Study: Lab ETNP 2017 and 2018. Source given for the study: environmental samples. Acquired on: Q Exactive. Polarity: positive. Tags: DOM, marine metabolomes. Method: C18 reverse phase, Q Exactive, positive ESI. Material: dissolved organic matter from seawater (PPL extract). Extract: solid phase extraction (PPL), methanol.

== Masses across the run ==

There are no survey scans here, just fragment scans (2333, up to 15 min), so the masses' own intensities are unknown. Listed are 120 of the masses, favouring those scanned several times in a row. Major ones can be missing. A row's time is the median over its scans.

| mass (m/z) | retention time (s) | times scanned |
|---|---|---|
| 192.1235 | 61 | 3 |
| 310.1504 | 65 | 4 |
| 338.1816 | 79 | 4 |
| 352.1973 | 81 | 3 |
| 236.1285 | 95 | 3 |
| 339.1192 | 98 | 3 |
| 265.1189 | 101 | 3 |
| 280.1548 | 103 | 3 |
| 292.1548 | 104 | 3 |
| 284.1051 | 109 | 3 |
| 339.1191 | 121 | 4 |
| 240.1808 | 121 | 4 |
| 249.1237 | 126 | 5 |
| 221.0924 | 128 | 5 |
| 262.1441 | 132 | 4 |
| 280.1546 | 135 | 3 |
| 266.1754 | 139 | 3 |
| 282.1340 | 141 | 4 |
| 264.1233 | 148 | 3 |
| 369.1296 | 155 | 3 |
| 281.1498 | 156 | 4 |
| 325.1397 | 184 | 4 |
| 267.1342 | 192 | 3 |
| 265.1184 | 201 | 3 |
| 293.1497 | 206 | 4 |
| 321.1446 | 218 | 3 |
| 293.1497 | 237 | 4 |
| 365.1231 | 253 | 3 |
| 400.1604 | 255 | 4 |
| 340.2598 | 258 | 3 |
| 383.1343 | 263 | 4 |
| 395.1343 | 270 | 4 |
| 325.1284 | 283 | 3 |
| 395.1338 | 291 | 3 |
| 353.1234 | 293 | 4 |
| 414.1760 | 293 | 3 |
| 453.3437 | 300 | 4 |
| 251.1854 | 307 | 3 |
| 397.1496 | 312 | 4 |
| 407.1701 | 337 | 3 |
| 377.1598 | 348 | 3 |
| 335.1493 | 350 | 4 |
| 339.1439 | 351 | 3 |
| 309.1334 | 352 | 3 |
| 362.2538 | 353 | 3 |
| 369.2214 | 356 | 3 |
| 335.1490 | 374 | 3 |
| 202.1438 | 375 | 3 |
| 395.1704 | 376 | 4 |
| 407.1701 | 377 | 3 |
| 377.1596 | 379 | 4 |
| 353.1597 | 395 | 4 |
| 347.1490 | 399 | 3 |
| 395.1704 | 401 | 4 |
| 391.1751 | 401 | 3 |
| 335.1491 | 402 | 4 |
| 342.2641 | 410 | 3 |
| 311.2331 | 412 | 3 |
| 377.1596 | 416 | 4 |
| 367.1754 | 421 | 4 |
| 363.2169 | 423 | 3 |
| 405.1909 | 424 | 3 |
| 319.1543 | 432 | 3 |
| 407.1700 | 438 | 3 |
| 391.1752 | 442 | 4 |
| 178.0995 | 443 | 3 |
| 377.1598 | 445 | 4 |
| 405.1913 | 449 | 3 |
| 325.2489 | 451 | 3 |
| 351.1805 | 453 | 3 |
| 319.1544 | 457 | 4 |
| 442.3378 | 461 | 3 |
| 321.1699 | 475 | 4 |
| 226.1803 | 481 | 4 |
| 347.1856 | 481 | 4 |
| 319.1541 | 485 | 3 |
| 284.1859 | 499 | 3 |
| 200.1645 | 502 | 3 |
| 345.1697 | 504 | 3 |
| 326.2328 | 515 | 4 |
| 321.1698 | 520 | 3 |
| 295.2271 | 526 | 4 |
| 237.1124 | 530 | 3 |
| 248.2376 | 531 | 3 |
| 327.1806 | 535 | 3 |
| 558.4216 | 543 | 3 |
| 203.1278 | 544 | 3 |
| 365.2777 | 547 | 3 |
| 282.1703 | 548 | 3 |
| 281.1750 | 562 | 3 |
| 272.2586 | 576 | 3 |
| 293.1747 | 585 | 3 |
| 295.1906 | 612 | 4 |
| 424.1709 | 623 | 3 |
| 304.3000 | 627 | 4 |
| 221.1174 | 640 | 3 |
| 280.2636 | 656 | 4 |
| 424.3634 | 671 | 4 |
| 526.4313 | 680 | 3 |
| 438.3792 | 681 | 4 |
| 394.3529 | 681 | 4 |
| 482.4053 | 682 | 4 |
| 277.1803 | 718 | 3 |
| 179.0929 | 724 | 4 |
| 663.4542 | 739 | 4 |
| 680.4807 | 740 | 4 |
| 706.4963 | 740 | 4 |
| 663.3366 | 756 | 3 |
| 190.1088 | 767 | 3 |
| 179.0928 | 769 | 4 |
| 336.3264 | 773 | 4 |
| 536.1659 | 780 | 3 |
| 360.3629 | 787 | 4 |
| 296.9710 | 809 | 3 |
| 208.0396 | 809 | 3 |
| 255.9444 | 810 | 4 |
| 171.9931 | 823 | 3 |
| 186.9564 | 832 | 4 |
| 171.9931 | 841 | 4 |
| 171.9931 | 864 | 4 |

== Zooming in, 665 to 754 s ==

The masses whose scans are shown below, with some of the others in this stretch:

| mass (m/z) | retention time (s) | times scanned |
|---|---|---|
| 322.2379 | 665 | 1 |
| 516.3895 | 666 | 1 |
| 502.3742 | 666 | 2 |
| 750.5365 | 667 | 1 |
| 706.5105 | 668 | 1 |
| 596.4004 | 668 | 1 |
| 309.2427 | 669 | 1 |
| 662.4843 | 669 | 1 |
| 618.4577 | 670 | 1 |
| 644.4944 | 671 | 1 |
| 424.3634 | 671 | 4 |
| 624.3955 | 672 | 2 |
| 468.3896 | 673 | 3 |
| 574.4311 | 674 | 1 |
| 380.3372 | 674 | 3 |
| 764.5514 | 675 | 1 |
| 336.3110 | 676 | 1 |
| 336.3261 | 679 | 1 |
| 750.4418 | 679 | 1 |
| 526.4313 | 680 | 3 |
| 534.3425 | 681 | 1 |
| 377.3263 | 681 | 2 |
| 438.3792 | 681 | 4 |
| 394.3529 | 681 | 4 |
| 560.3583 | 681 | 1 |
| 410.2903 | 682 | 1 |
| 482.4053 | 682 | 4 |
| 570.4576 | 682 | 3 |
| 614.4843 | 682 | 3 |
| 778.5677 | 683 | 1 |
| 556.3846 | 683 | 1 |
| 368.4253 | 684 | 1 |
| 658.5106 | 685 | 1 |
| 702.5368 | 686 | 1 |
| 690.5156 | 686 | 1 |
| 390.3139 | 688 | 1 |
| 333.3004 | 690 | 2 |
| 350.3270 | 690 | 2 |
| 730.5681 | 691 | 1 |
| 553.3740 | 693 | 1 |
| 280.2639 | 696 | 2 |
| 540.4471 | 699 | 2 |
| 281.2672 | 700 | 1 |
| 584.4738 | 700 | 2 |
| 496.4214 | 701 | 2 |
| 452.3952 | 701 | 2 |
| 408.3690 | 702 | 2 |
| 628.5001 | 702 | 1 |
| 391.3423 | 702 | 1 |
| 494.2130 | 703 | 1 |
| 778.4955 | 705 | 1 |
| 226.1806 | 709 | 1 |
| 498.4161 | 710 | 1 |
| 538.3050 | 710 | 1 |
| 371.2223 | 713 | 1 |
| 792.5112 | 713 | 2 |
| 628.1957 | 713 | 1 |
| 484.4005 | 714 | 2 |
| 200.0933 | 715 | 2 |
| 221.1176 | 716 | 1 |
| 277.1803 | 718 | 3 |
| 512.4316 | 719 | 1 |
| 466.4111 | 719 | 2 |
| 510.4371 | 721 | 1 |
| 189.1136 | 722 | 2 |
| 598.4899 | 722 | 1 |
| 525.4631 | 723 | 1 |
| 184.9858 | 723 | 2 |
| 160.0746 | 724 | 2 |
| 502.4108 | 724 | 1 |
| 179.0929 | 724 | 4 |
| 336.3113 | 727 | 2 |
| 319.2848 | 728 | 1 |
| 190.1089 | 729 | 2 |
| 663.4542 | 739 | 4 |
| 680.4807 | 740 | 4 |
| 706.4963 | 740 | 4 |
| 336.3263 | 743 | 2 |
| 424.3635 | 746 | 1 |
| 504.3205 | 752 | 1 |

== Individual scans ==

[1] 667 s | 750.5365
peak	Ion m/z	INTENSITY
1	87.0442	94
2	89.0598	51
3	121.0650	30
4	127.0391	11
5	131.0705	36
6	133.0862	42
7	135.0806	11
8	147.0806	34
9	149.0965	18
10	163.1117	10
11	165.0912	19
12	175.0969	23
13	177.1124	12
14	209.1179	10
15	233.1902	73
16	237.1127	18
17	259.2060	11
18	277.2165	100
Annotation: Likely formula C39H72O12 ([M+NH4]+, ion C39H76NO12+). (p = 0.96).
Peaks: m/z 87.0442 C4H7O2+ | m/z 89.0598 C4H9O2+ | m/z 121.0650 C8H9O+ | m/z 127.0391 C6H7O3+ | m/z 131.0705 C6H11O3+ | m/z 133.0862 C6H13O3+ | m/z 135.0806 C9H11O+ | m/z 147.0806 C10H11O+ | m/z 149.0965 C10H13O+ | m/z 163.1117 C11H15O+ | m/z 165.0912 C10H13O2+ | m/z 175.0969 C8H15O4+ | m/z 177.1124 C8H17O4+ | m/z 209.1179 C12H17O3+ | m/z 233.1902 C16H25O+ | m/z 237.1127 C13H17O4+ | m/z 259.2060 C18H27O+ | m/z 277.2165 C18H29O2+

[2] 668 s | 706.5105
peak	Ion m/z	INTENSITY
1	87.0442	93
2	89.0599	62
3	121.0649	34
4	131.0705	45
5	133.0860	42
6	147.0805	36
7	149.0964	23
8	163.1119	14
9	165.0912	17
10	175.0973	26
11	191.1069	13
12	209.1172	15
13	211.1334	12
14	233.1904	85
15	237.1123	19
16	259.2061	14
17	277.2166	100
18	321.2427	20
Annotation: Likely formula C37H68O11 ([M+NH4]+, ion C37H72NO11+). (p = 0.93).
Peaks: m/z 87.0442 C4H7O2+ | m/z 121.0649 C8H9O+ | m/z 131.0705 C6H11O3+ | m/z 147.0805 C10H11O+ | m/z 149.0964 C10H13O+ | m/z 163.1119 C11H15O+ | m/z 165.0912 C10H13O2+ | m/z 175.0973 C8H15O4+ | m/z 191.1069 C12H15O2+ | m/z 209.1172 C12H17O3+ | m/z 211.1334 C12H19O3+ | m/z 233.1904 C16H25O+ | m/z 237.1123 C13H17O4+ | m/z 259.2061 C18H27O+ | m/z 277.2166 C18H29O2+ | m/z 321.2427 C20H33O3+

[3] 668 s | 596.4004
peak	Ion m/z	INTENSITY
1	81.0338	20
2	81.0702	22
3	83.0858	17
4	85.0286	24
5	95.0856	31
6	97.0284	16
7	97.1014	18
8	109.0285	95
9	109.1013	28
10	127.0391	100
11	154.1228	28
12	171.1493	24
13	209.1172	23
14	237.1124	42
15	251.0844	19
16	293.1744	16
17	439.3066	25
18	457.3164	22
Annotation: The ion is C29H58NO11+. (p = 0.97). Likely class: Saccharolipids.
Peaks: m/z 81.0338 C5H5O+ | m/z 81.0702 C6H9+ | m/z 83.0858 C6H11+ | m/z 85.0286 C4H5O2+ | m/z 95.0856 C7H11+ | m/z 97.0284 C5H5O2+ | m/z 97.1014 C7H13+ | m/z 109.0285 C6H5O2+ | m/z 109.1013 C8H13+ | m/z 127.0391 C6H7O3+ | m/z 154.1228 C9H16NO+ | m/z 209.1172 C12H17O3+ | m/z 237.1124 C13H17O4+ | m/z 293.1744 C17H25O4+

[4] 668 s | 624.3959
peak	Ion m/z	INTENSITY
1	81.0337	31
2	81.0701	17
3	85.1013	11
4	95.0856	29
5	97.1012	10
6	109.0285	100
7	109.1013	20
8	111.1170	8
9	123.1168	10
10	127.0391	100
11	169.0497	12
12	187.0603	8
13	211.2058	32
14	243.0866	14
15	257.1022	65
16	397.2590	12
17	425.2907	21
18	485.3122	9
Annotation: Likely formula C30H54O12 ([M+NH4]+, ion C30H58NO12+). (p = 0.99). Likely class: Saccharolipids.
Peaks: m/z 81.0337 C5H5O+ | m/z 81.0701 C6H9+ | m/z 85.1013 C6H13+ | m/z 95.0856 C7H11+ | m/z 97.1012 C7H13+ | m/z 109.0285 C6H5O2+ | m/z 109.1013 C8H13+ | m/z 111.1170 C8H15+ | m/z 123.1168 C9H15+ | m/z 127.0391 C6H7O3+ | m/z 169.0497 C8H9O4+ | m/z 187.0603 C8H11O5+ | m/z 211.2058 C14H27O+ | m/z 243.0866 C11H15O6+ | m/z 257.1022 C12H17O6+

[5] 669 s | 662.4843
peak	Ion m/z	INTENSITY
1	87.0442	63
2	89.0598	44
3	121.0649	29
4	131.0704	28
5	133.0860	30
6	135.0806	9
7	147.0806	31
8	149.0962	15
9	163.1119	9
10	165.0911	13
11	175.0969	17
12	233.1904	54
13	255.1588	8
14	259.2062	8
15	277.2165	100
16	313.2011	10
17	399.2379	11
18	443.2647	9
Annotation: Likely formula C35H64O10 ([M+NH4]+, ion C35H68NO10+). (p = 0.96).
Peaks: m/z 87.0442 C4H7O2+ | m/z 121.0649 C8H9O+ | m/z 131.0704 C6H11O3+ | m/z 135.0806 C9H11O+ | m/z 147.0806 C10H11O+ | m/z 149.0962 C10H13O+ | m/z 163.1119 C11H15O+ | m/z 165.0911 C10H13O2+ | m/z 175.0969 C8H15O4+ | m/z 233.1904 C16H25O+ | m/z 255.1588 C14H23O4+ | m/z 259.2062 C18H27O+ | m/z 277.2165 C18H29O2+ | m/z 313.2011 C17H29O5+

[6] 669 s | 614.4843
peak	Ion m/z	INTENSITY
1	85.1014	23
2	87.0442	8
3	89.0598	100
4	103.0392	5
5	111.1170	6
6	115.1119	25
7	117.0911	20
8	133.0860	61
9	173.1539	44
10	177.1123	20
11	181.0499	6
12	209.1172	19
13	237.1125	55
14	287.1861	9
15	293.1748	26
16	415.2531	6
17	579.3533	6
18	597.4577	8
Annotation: Likely formula C31H64O10 ([M+NH4]+, ion C31H68NO10+). (p = 0.98). Likely class: Organooxygen compounds.
Peaks: m/z 85.1014 C6H13+ | m/z 87.0442 C4H7O2+ | m/z 89.0598 C4H9O2+ | m/z 103.0392 C4H7O3+ | m/z 111.1170 C8H15+ | m/z 115.1119 C7H15O+ | m/z 117.0911 C6H13O2+ | m/z 133.0860 C6H13O3+ | m/z 173.1539 C10H21O2+ | m/z 177.1123 C8H17O4+ | m/z 181.0499 C9H9O4+ | m/z 209.1172 C12H17O3+ | m/z 237.1125 C13H17O4+ | m/z 287.1861 C15H27O5+ | m/z 293.1748 C17H25O4+ | m/z 415.2531 C18H39O10+ | m/z 597.4577 C31H65O10+
Possible structures for C31H64O10 [M+NH4]+ (probability): CCCCCCCCCCCCCOCCOCCOCCOCCOCCOCCOCCOCCOCCO, p=0.43 | CC(C)CCCCCCCCCCOCCOCCOCCOCCOCCOCCOCCOCCOCCO, p=0.05 | none of these, p=0.52

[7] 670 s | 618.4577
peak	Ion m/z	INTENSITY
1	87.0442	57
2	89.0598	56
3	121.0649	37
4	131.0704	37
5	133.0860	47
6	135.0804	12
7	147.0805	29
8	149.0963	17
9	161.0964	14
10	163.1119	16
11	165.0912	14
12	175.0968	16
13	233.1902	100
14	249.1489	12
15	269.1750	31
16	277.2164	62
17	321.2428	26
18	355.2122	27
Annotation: Likely formula C33H60O9 ([M+NH4]+, ion C33H64NO9+). (p = 0.95).
Peaks: m/z 87.0442 C4H7O2+ | m/z 121.0649 C8H9O+ | m/z 131.0704 C6H11O3+ | m/z 135.0804 C9H11O+ | m/z 147.0805 C10H11O+ | m/z 149.0963 C10H13O+ | m/z 161.0964 C11H13O+ | m/z 163.1119 C11H15O+ | m/z 165.0912 C10H13O2+ | m/z 175.0968 C8H15O4+ | m/z 233.1902 C16H25O+ | m/z 249.1489 C15H21O3+ | m/z 269.1750 C15H25O4+ | m/z 277.2164 C18H29O2+ | m/z 321.2428 C20H33O3+

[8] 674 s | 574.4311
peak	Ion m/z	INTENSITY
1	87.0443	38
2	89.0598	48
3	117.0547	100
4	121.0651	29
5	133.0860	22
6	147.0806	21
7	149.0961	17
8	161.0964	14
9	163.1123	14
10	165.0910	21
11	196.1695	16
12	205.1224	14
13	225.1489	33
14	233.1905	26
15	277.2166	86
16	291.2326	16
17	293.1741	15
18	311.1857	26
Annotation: Likely formula C31H56O8 ([M+NH4]+, ion C31H60NO8+). (p = 0.94).
Peaks: m/z 87.0443 C4H7O2+ | m/z 117.0547 C5H9O3+ | m/z 121.0651 C8H9O+ | m/z 147.0806 C10H11O+ | m/z 149.0961 C10H13O+ | m/z 161.0964 C11H13O+ | m/z 163.1123 C11H15O+ | m/z 165.0910 C10H13O2+ | m/z 196.1695 C12H22NO+ | m/z 205.1224 C13H17O2+ | m/z 225.1489 C13H21O3+ | m/z 233.1905 C16H25O+ | m/z 277.2166 C18H29O2+ | m/z 291.2326 C19H31O2+ | m/z 293.1741 C17H25O4+ | m/z 311.1857 C17H27O5+

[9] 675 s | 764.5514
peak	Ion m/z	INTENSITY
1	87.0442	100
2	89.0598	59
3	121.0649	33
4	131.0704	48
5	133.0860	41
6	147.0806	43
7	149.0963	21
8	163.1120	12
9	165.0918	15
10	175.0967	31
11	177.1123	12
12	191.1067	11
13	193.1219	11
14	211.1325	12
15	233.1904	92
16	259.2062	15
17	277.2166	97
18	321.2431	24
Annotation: Likely formula C40H74O12 ([M+NH4]+, ion C40H78NO12+). (p = 0.95).
Peaks: m/z 87.0442 C4H7O2+ | m/z 89.0598 C4H9O2+ | m/z 121.0649 C8H9O+ | m/z 131.0704 C6H11O3+ | m/z 133.0860 C6H13O3+ | m/z 147.0806 C10H11O+ | m/z 149.0963 C10H13O+ | m/z 163.1120 C11H15O+ | m/z 165.0918 C10H13O2+ | m/z 175.0967 C8H15O4+ | m/z 177.1123 C8H17O4+ | m/z 191.1067 C12H15O2+ | m/z 193.1219 C12H17O2+ | m/z 211.1325 C12H19O3+ | m/z 233.1904 C16H25O+ | m/z 259.2062 C18H27O+ | m/z 277.2166 C18H29O2+ | m/z 321.2431 C20H33O3+

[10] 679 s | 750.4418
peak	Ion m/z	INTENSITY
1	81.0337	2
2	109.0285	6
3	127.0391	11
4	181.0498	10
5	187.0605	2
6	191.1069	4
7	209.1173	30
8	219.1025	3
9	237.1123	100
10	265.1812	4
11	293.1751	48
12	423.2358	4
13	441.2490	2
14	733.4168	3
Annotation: Fragments with one fitting formula: 127.0391 C6H7O3+, 109.0285 C6H5O2+. No confident formula. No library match.

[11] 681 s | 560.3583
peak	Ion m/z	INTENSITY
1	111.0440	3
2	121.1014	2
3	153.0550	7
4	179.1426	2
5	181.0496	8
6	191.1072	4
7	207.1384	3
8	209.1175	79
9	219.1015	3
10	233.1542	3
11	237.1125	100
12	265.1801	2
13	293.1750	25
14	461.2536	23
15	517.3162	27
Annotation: Best ion formula, uncertain: C32H50NO7+. (p = 0.77).
Peaks: m/z 153.0550 C8H9O3+ | m/z 181.0496 C9H9O4+ | m/z 191.1072 C12H15O2+ | m/z 209.1175 C12H17O3+ | m/z 237.1125 C13H17O4+ | m/z 293.1750 C17H25O4+ | m/z 461.2536 C26H37O7+ | m/z 517.3162 C30H45O7+

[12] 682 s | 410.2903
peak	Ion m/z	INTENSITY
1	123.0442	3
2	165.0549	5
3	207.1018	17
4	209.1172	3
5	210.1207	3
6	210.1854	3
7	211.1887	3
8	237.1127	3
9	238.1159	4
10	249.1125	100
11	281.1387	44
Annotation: Tentative formulas, best first: C23H40NO5+, score 0.21. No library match.

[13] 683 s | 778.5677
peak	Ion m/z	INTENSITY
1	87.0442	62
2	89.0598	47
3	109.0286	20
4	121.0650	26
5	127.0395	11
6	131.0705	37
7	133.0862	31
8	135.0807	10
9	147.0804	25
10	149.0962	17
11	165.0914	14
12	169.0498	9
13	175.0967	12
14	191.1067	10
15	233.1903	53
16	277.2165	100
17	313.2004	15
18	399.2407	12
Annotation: Best ion formula, uncertain: C41H80NO12+. (p = 0.80).
Peaks: m/z 87.0442 C4H7O2+ | m/z 109.0286 C6H5O2+ | m/z 121.0650 C8H9O+ | m/z 127.0395 C6H7O3+ | m/z 131.0705 C6H11O3+ | m/z 135.0807 C9H11O+ | m/z 147.0804 C10H11O+ | m/z 149.0962 C10H13O+ | m/z 165.0914 C10H13O2+ | m/z 169.0498 C8H9O4+ | m/z 175.0967 C8H15O4+ | m/z 191.1067 C12H15O2+ | m/z 233.1903 C16H25O+ | m/z 277.2165 C18H29O2+ | m/z 313.2004 C17H29O5+ | m/z 399.2407 C24H33NO4+•

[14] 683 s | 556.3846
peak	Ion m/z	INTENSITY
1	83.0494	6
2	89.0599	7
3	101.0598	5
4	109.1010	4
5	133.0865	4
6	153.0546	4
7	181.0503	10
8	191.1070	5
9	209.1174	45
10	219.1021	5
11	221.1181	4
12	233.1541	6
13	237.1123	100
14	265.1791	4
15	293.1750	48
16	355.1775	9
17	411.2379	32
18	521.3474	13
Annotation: Best ion formula, uncertain: C30H54NO8+. (p = 0.60).
Peaks: m/z 83.0494 C5H7O+ | m/z 101.0598 C5H9O2+ | m/z 181.0503 C9H9O4+ | m/z 191.1070 C12H15O2+ | m/z 209.1174 C12H17O3+ | m/z 219.1021 C13H15O3+ | m/z 233.1541 C15H21O2+ | m/z 237.1123 C13H17O4+ | m/z 293.1750 C17H25O4+ | m/z 411.2379 C22H35O7+ | m/z 521.3474 C30H49O7+

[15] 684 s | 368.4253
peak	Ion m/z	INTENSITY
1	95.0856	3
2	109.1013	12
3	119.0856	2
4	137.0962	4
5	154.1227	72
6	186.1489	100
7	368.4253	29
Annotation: Best ion formula, uncertain: C25H54N+. The call may need more than this one scan. Some main peaks are unassigned, so the spectrum may be mixed.

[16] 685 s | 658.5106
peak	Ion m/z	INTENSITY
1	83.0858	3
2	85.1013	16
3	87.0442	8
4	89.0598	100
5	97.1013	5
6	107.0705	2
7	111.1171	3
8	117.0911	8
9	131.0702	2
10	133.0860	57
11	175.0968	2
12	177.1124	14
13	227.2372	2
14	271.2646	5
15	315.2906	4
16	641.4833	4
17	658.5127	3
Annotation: Tentatively C13-Alcohol-10-ethoxylate, CCCCCCCCCCCCCOCCOCCOCCOCCOCCOCCOCCOCCOCCOCCO or a related isomer (C33H68O11, [M+NH4]+). (p = 0.52). Likely class: Organooxygen compounds.
Peaks: m/z 85.1013 C6H13+ | m/z 87.0442 C4H7O2+ | m/z 89.0598 C4H9O2+ | m/z 97.1013 C7H13+ | m/z 117.0911 C6H13O2+ | m/z 133.0860 C6H13O3+ | m/z 177.1124 C8H17O4+ | m/z 658.5127 precursor
Possible structures for C33H68O11 [M+NH4]+ (probability): C13-Alcohol-10-ethoxylate, CCCCCCCCCCCCCOCCOCCOCCOCCOCCOCCOCCOCCOCCOCCO, p=0.41 | CC(C)CCCCCCCCCCOCCOCCOCCOCCOCCOCCOCCOCCOCCOCCO, p=0.05 | none of these, p=0.54

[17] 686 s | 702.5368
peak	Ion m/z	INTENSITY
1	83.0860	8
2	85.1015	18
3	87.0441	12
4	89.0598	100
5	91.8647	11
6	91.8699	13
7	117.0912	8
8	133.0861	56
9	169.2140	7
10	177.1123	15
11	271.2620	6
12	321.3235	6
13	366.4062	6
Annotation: Likely formula C35H72O12 ([M+NH4]+, ion C35H76NO12+). (p = 0.78).
Peaks: m/z 83.0860 C6H11+ | m/z 85.1015 C6H13+ | m/z 87.0441 C4H7O2+ | m/z 89.0598 C4H9O2+ | m/z 117.0912 C6H13O2+ | m/z 133.0861 C6H13O3+ | m/z 177.1123 C8H17O4+
Possible structures for C35H72O12 [M+NH4]+ (probability): CCCCCCCCCCCCCOCCOCCOCCOCCOCCOCCOCCOCCOCCOCCOCCO, p=0.47 | CC(C)CCCCCCCCCCOCCOCCOCCOCCOCCOCCOCCOCCOCCOCCOCCO, p=0.04 | none of these, p=0.49

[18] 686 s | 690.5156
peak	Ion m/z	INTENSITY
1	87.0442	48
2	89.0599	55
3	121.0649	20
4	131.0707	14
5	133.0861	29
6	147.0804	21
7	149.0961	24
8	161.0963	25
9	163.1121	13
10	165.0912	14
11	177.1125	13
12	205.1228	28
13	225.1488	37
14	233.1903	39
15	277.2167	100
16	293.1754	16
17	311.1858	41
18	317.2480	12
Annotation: Likely formula C37H68O10 ([M+NH4]+, ion C37H72NO10+). (p = 0.89).
Peaks: m/z 87.0442 C4H7O2+ | m/z 121.0649 C8H9O+ | m/z 131.0707 C6H11O3+ | m/z 147.0804 C10H11O+ | m/z 149.0961 C10H13O+ | m/z 161.0963 C11H13O+ | m/z 163.1121 C11H15O+ | m/z 165.0912 C10H13O2+ | m/z 205.1228 C13H17O2+ | m/z 225.1488 C13H21O3+ | m/z 233.1903 C16H25O+ | m/z 277.2167 C18H29O2+ | m/z 293.1754 C17H25O4+ | m/z 311.1858 C17H27O5+ | m/z 317.2480 C21H33O2+

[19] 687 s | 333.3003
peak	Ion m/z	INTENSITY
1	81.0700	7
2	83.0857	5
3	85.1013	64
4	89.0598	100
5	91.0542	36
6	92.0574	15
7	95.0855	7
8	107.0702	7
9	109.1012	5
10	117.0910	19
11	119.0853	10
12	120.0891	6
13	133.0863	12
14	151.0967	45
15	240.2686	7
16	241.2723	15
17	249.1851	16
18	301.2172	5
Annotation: Tentatively 2-[2-(2-tridecoxyethoxy)ethoxy]ethanol, CCCCCCCCCCCCCOCCOCCOCCO or a related isomer (C19H40O4, [M+H]+). (p = 0.51).
Peaks: m/z 81.0700 C6H9+ | m/z 83.0857 C6H11+ | m/z 85.1013 C6H13+ | m/z 91.0542 C7H7+ | m/z 95.0855 C7H11+ | m/z 107.0702 C4H11O3+ | m/z 109.1012 C8H13+ | m/z 117.0910 C6H13O2+ | m/z 119.0853 C9H11+ | m/z 151.0967 C6H15O4+
Possible structures for C19H40O4 [M+H]+ (probability): 2-[2-(2-tridecoxyethoxy)ethoxy]ethanol, CCCCCCCCCCCCCOCCOCCOCCO, p=0.39 | none of these, p=0.61

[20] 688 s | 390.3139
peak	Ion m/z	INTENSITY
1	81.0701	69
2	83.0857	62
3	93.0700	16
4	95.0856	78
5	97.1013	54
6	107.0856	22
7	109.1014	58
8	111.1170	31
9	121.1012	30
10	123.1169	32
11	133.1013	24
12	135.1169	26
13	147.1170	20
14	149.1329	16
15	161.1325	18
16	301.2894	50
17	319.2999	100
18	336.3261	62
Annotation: Fragments with one fitting formula: 161.1325 C12H17+, 149.1329 C11H17+, 147.1170 C11H15+, 135.1169 C10H15+, 133.1013 C10H13+, 123.1169 C9H15+, 121.1012 C9H13+, 111.1170 C8H15+, 109.1014 C8H13+, 107.0856 C8H11+, 97.1013 C7H13+, 95.0856 C7H11+, 93.0700 C7H9+, 83.0857 C6H11+, 81.0701 C6H9+. No confident formula. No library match.

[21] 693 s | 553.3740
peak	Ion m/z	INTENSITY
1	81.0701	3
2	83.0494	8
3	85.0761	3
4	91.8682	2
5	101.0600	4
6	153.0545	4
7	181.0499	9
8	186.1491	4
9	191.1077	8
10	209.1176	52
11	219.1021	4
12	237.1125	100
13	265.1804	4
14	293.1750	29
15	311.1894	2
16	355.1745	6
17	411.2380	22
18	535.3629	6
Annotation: Best ion formula, uncertain: C31H53O8+. (p = 0.67).
Peaks: m/z 83.0494 C5H7O+ | m/z 101.0600 C5H9O2+ | m/z 153.0545 C8H9O3+ | m/z 181.0499 C9H9O4+ | m/z 191.1077 C12H15O2+ | m/z 209.1176 C12H17O3+ | m/z 219.1021 C13H15O3+ | m/z 237.1125 C13H17O4+ | m/z 293.1750 C17H25O4+ | m/z 355.1745 C18H27O7+ | m/z 411.2380 C22H35O7+ | m/z 535.3629 C31H51O7+

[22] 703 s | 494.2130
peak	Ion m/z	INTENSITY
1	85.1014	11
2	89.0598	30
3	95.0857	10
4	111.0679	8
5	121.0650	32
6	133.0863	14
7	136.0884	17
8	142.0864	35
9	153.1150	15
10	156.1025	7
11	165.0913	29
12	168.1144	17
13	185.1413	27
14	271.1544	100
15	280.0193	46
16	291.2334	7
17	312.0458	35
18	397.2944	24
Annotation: Fragments with one fitting formula: 165.0913 C10H13O2+, 156.1025 C8H14NO2+, 142.0864 C7H12NO2+, 133.0863 C6H13O3+, 121.0650 C8H9O+, 95.0857 C7H11+, 89.0598 C4H9O2+, 85.1014 C6H13+. Commonly read as 89.0598 (polyethylene glycol unit), though other structures fit. No confident formula. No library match.

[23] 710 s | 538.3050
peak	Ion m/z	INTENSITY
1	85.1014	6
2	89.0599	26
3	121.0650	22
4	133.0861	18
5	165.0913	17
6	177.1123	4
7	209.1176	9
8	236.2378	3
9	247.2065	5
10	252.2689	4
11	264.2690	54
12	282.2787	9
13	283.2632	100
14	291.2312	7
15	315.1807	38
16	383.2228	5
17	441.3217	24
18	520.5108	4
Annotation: Fragments with one fitting formula: 165.0913 C10H13O2+, 133.0861 C6H13O3+, 121.0650 C8H9O+, 89.0599 C4H9O2+, 85.1014 C6H13+. Commonly read as 133.0861 (polyethylene glycol unit), 89.0599 (polyethylene glycol unit), though other structures fit. Tentative formulas, best first: C25H48NO9S+, score 0.40; C25H50NO7P2+, score 0.11. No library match.

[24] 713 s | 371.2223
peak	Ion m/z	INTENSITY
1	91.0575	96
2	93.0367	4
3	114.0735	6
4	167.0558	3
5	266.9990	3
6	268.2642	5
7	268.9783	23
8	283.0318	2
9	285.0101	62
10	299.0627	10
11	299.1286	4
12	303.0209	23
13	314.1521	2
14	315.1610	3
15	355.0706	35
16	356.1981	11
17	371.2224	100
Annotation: Likely siloxane background ion. (p = 0.95)

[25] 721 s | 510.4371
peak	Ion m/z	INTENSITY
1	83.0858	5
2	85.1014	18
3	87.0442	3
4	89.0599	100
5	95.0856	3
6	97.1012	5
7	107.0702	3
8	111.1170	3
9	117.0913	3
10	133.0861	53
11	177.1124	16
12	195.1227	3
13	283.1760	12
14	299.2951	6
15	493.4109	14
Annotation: Tentatively CCCCCCCCCCCCCCCOCCOCCOCCOCCOCCOCCO or a related isomer (C27H56O7, [M+NH4]+). (p = 0.50). Likely class: Organooxygen compounds.
Peaks: m/z 83.0858 C6H11+ | m/z 85.1014 C6H13+ | m/z 97.1012 C7H13+ | m/z 283.1760 C12H27O7+ | m/z 493.4109 C27H57O7+

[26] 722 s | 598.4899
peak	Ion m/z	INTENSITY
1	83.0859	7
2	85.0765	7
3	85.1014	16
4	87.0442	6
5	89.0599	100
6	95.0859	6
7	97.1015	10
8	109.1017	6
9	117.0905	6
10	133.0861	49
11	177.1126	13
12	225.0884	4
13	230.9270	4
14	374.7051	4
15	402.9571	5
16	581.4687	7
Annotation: Tentatively CCCCCCCCCCCCCCCOCCOCCOCCOCCOCCOCCOCCOCCO or a related isomer (C31H64O9, [M+NH4]+). (p = 0.66).
Peaks: m/z 83.0859 C6H11+ | m/z 85.1014 C6H13+ | m/z 87.0442 C4H7O2+ | m/z 95.0859 C7H11+ | m/z 97.1015 C7H13+ | m/z 109.1017 C8H13+ | m/z 117.0905 C6H13O2+

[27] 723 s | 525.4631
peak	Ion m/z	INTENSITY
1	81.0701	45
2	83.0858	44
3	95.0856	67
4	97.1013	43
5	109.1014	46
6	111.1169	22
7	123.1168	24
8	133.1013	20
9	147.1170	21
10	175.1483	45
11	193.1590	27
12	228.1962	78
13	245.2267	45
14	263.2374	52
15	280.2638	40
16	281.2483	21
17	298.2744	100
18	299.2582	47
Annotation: Best ion formula, uncertain: C31H61N2O4+. This ion alone may not settle the call. (p = 0.88).
Peaks: m/z 81.0701 C6H9+ | m/z 83.0858 C6H11+ | m/z 95.0856 C7H11+ | m/z 97.1013 C7H13+ | m/z 109.1014 C8H13+ | m/z 111.1169 C8H15+ | m/z 123.1168 C9H15+ | m/z 133.1013 C10H13+ | m/z 147.1170 C11H15+ | m/z 175.1483 C13H19+ | m/z 193.1590 C13H21O+ | m/z 228.1962 C13H26NO2+ | m/z 245.2267 C18H29+ | m/z 263.2374 C18H31O+ | m/z 280.2638 C18H34NO+ | m/z 281.2483 C18H33O2+ | m/z 298.2744 C18H36NO2+ | m/z 299.2582 C18H35O3+

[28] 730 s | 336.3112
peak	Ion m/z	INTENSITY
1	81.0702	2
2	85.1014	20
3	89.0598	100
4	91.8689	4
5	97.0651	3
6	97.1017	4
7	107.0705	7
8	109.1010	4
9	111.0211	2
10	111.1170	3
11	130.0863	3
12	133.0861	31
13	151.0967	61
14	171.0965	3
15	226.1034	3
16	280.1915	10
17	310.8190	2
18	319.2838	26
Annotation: Likely Triethylene Glycol Monododecyl Ether, CCCCCCCCCCCCOCCOCCOCCO or a close isomer (C18H38O4, [M+NH4]+). (p = 0.71). Likely class: Organooxygen compounds.
Peaks: m/z 85.1014 C6H13+ | m/z 107.0705 C4H11O3+ | m/z 151.0967 C6H15O4+ | m/z 319.2838 C18H39O4+

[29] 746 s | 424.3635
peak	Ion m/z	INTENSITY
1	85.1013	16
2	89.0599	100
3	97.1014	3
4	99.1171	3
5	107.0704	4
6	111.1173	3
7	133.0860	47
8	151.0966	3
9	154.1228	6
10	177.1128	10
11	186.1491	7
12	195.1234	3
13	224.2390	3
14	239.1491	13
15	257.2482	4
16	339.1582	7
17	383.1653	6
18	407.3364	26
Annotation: Likely Laureth-5, CCCCCCCCCCCCOCCOCCOCCOCCOCCO or a close isomer (C22H46O6, [M+NH4]+). (p = 0.81). Likely class: Organooxygen compounds.
Peaks: m/z 85.1013 C6H13+ | m/z 107.0704 C4H11O3+ | m/z 154.1228 C9H16NO+ | m/z 186.1491 C10H20NO2+ | m/z 239.1491 C10H23O6+ | m/z 407.3364 C22H47O6+

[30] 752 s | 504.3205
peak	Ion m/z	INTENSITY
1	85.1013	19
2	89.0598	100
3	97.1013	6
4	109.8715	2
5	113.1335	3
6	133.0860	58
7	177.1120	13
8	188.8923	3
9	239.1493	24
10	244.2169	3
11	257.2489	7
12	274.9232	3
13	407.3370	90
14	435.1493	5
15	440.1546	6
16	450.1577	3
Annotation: Likely C12-alkyl-5-ethoxy-sulfate, CCCCCCCCCCCCOCCOCCOCCOCCOCCOS(=O)(=O)O or a close isomer (C22H46O9S, [M+NH4]+). (p = 0.73). Likely class: Organic sulfuric acids and derivatives.
Peaks: m/z 85.1013 C6H13+ | m/z 89.0598 C4H9O2+ | m/z 97.1013 C7H13+ | m/z 133.0860 C6H13O3+ | m/z 177.1120 C8H17O4+ | m/z 239.1493 C10H23O6+ | m/z 407.3370 C22H47O6+

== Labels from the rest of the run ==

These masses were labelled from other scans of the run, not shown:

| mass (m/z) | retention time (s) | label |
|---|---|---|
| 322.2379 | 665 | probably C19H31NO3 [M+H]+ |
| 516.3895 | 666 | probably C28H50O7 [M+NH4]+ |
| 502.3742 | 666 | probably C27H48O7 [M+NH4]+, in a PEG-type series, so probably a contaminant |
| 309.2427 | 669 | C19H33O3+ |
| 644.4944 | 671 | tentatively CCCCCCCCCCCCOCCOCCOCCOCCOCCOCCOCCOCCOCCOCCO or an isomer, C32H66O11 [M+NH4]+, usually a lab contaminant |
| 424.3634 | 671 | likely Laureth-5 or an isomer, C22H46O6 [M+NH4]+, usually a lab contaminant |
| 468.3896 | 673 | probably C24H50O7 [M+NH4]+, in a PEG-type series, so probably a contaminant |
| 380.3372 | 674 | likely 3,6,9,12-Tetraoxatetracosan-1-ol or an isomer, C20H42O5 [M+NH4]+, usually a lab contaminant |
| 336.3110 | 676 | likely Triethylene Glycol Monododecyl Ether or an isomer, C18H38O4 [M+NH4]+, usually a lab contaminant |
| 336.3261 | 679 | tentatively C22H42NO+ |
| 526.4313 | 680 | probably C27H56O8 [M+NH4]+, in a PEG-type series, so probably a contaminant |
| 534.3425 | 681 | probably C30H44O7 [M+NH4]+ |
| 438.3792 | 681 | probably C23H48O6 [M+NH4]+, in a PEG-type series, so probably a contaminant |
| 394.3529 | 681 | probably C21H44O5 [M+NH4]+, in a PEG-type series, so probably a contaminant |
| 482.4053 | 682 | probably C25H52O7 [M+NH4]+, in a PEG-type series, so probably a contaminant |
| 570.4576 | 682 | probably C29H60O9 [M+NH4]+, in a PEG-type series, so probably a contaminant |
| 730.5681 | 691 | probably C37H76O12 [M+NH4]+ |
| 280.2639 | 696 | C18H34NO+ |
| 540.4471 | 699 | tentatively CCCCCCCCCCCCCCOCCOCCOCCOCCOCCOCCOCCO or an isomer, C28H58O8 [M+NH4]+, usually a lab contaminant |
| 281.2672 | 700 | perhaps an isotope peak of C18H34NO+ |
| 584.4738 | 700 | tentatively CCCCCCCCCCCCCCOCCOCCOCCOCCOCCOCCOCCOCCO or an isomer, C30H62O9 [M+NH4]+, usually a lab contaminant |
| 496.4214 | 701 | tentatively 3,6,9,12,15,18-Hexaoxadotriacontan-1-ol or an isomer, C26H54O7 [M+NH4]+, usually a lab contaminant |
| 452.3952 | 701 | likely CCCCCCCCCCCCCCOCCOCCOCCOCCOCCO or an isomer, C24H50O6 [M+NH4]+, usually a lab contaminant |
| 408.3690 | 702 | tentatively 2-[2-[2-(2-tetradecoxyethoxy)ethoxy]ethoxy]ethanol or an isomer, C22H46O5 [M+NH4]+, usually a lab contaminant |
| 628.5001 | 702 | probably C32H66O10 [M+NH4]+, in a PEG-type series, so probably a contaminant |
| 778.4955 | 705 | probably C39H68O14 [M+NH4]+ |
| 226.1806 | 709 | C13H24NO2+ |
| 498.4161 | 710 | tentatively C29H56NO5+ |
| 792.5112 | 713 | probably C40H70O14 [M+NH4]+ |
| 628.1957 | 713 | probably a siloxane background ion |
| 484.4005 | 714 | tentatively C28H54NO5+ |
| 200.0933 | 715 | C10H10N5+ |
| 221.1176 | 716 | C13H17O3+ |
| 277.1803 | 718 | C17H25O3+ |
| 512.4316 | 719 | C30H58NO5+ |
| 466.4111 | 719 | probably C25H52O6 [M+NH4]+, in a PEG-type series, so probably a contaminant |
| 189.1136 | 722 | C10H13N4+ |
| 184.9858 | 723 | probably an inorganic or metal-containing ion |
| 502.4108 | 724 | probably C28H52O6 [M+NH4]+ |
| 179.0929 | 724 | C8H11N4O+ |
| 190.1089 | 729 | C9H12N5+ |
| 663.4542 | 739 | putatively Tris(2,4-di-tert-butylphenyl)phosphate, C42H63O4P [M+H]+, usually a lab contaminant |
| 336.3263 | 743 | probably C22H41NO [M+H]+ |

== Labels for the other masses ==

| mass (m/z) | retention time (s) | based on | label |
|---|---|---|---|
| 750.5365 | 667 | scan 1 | probably C39H72O12 [M+NH4]+ |
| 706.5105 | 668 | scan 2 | probably C37H68O11 [M+NH4]+ |
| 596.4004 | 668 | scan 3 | C29H58NO11+ |
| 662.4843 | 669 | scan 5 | probably C35H64O10 [M+NH4]+ |
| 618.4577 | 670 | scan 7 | probably C33H60O9 [M+NH4]+ |
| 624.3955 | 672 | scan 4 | probably C30H54O12 [M+NH4]+ |
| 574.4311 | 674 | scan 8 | probably C31H56O8 [M+NH4]+ |
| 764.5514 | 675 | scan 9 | probably C40H74O12 [M+NH4]+ |
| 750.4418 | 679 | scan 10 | unlabelled |
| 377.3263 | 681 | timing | probably [M+H]+ of the molecule that gives 394.3529 (C21H44O5), in a PEG-type series, so probably a contaminant |
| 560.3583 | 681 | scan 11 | tentatively C32H50NO7+ |
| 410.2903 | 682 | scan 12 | unlabelled |
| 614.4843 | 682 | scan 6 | probably C31H64O10 [M+NH4]+ |
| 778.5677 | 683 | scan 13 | tentatively C41H80NO12+ |
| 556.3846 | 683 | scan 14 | tentatively C30H54NO8+ |
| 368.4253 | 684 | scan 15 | tentatively C25H54N+ (the spectrum may be mixed) |
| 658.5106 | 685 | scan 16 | tentatively C13-Alcohol-10-ethoxylate or an isomer, C33H68O11 [M+NH4]+, usually a lab contaminant |
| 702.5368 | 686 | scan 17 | probably C35H72O12 [M+NH4]+ |
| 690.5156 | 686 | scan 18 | probably C37H68O10 [M+NH4]+ |
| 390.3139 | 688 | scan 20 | unlabelled |
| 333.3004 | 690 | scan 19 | tentatively 2-[2-(2-tridecoxyethoxy)ethoxy]ethanol or an isomer, C19H40O4 [M+H]+, usually a lab contaminant |
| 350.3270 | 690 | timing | probably [M+NH4]+ of the molecule that gives 333.3004 (tentatively 2-[2-(2-tridecoxyethoxy)ethoxy]ethanol or an isomer), usually a lab contaminant |
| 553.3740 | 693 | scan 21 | tentatively C31H53O8+ |
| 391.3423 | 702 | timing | probably [M+H]+ of the molecule that gives 408.3690 (C22H46O5), usually a lab contaminant |
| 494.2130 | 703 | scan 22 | unlabelled |
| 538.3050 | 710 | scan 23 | unlabelled |
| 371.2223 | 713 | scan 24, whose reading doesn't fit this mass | unlabelled |
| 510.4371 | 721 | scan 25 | tentatively CCCCCCCCCCCCCCCOCCOCCOCCOCCOCCOCCO or an isomer, C27H56O7 [M+NH4]+, usually a lab contaminant |
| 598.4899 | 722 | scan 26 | tentatively CCCCCCCCCCCCCCCOCCOCCOCCOCCOCCOCCOCCOCCO or an isomer, C31H64O9 [M+NH4]+, usually a lab contaminant |
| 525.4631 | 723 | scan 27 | tentatively C31H61N2O4+ |
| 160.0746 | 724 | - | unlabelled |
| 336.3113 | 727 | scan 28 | likely Triethylene Glycol Monododecyl Ether or an isomer, C18H38O4 [M+NH4]+, usually a lab contaminant |
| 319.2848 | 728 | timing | probably [M+H]+ of the molecule that gives 336.3113 (likely Triethylene Glycol Monododecyl Ether or an isomer), usually a lab contaminant |
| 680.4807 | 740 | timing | probably [M+NH4]+ of the molecule that gives 663.4542 (putatively Tris(2,4-di-tert-butylphenyl)phosphate), usually a lab contaminant |
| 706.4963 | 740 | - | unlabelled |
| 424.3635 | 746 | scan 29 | likely Laureth-5 or an isomer, C22H46O6 [M+NH4]+, usually a lab contaminant |
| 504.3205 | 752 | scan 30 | likely C12-alkyl-5-ethoxy-sulfate or an isomer, C22H46O9S [M+NH4]+, usually a lab contaminant |

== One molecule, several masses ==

- At 681 s, 2 masses probably come from one molecule, C21H44O5, in a PEG-type series, so probably a contaminant: 394.3529 [M+NH4]+ and 377.3263 [M+H]+.
- At 690 s, 2 masses probably come from one molecule, tentatively 2-[2-(2-tridecoxyethoxy)ethoxy]ethanol or an isomer (C19H40O4), usually a lab contaminant: 333.3004 [M+H]+ and 350.3270 [M+NH4]+.
- At 702 s, 2 masses probably come from one molecule, tentatively 2-[2-[2-(2-tetradecoxyethoxy)ethoxy]ethoxy]ethanol or an isomer (C22H46O5), usually a lab contaminant: 408.3690 [M+NH4]+ and 391.3423 [M+H]+.
- At 727 s, 2 masses probably come from one molecule, likely Triethylene Glycol Monododecyl Ether or an isomer (C18H38O4), usually a lab contaminant: 336.3113 [M+NH4]+ and 319.2848 [M+H]+.
- At 739 s, 2 masses probably come from one molecule, putatively Tris(2,4-di-tert-butylphenyl)phosphate (C42H63O4P), usually a lab contaminant: 663.4542 [M+H]+ and 680.4807 [M+NH4]+.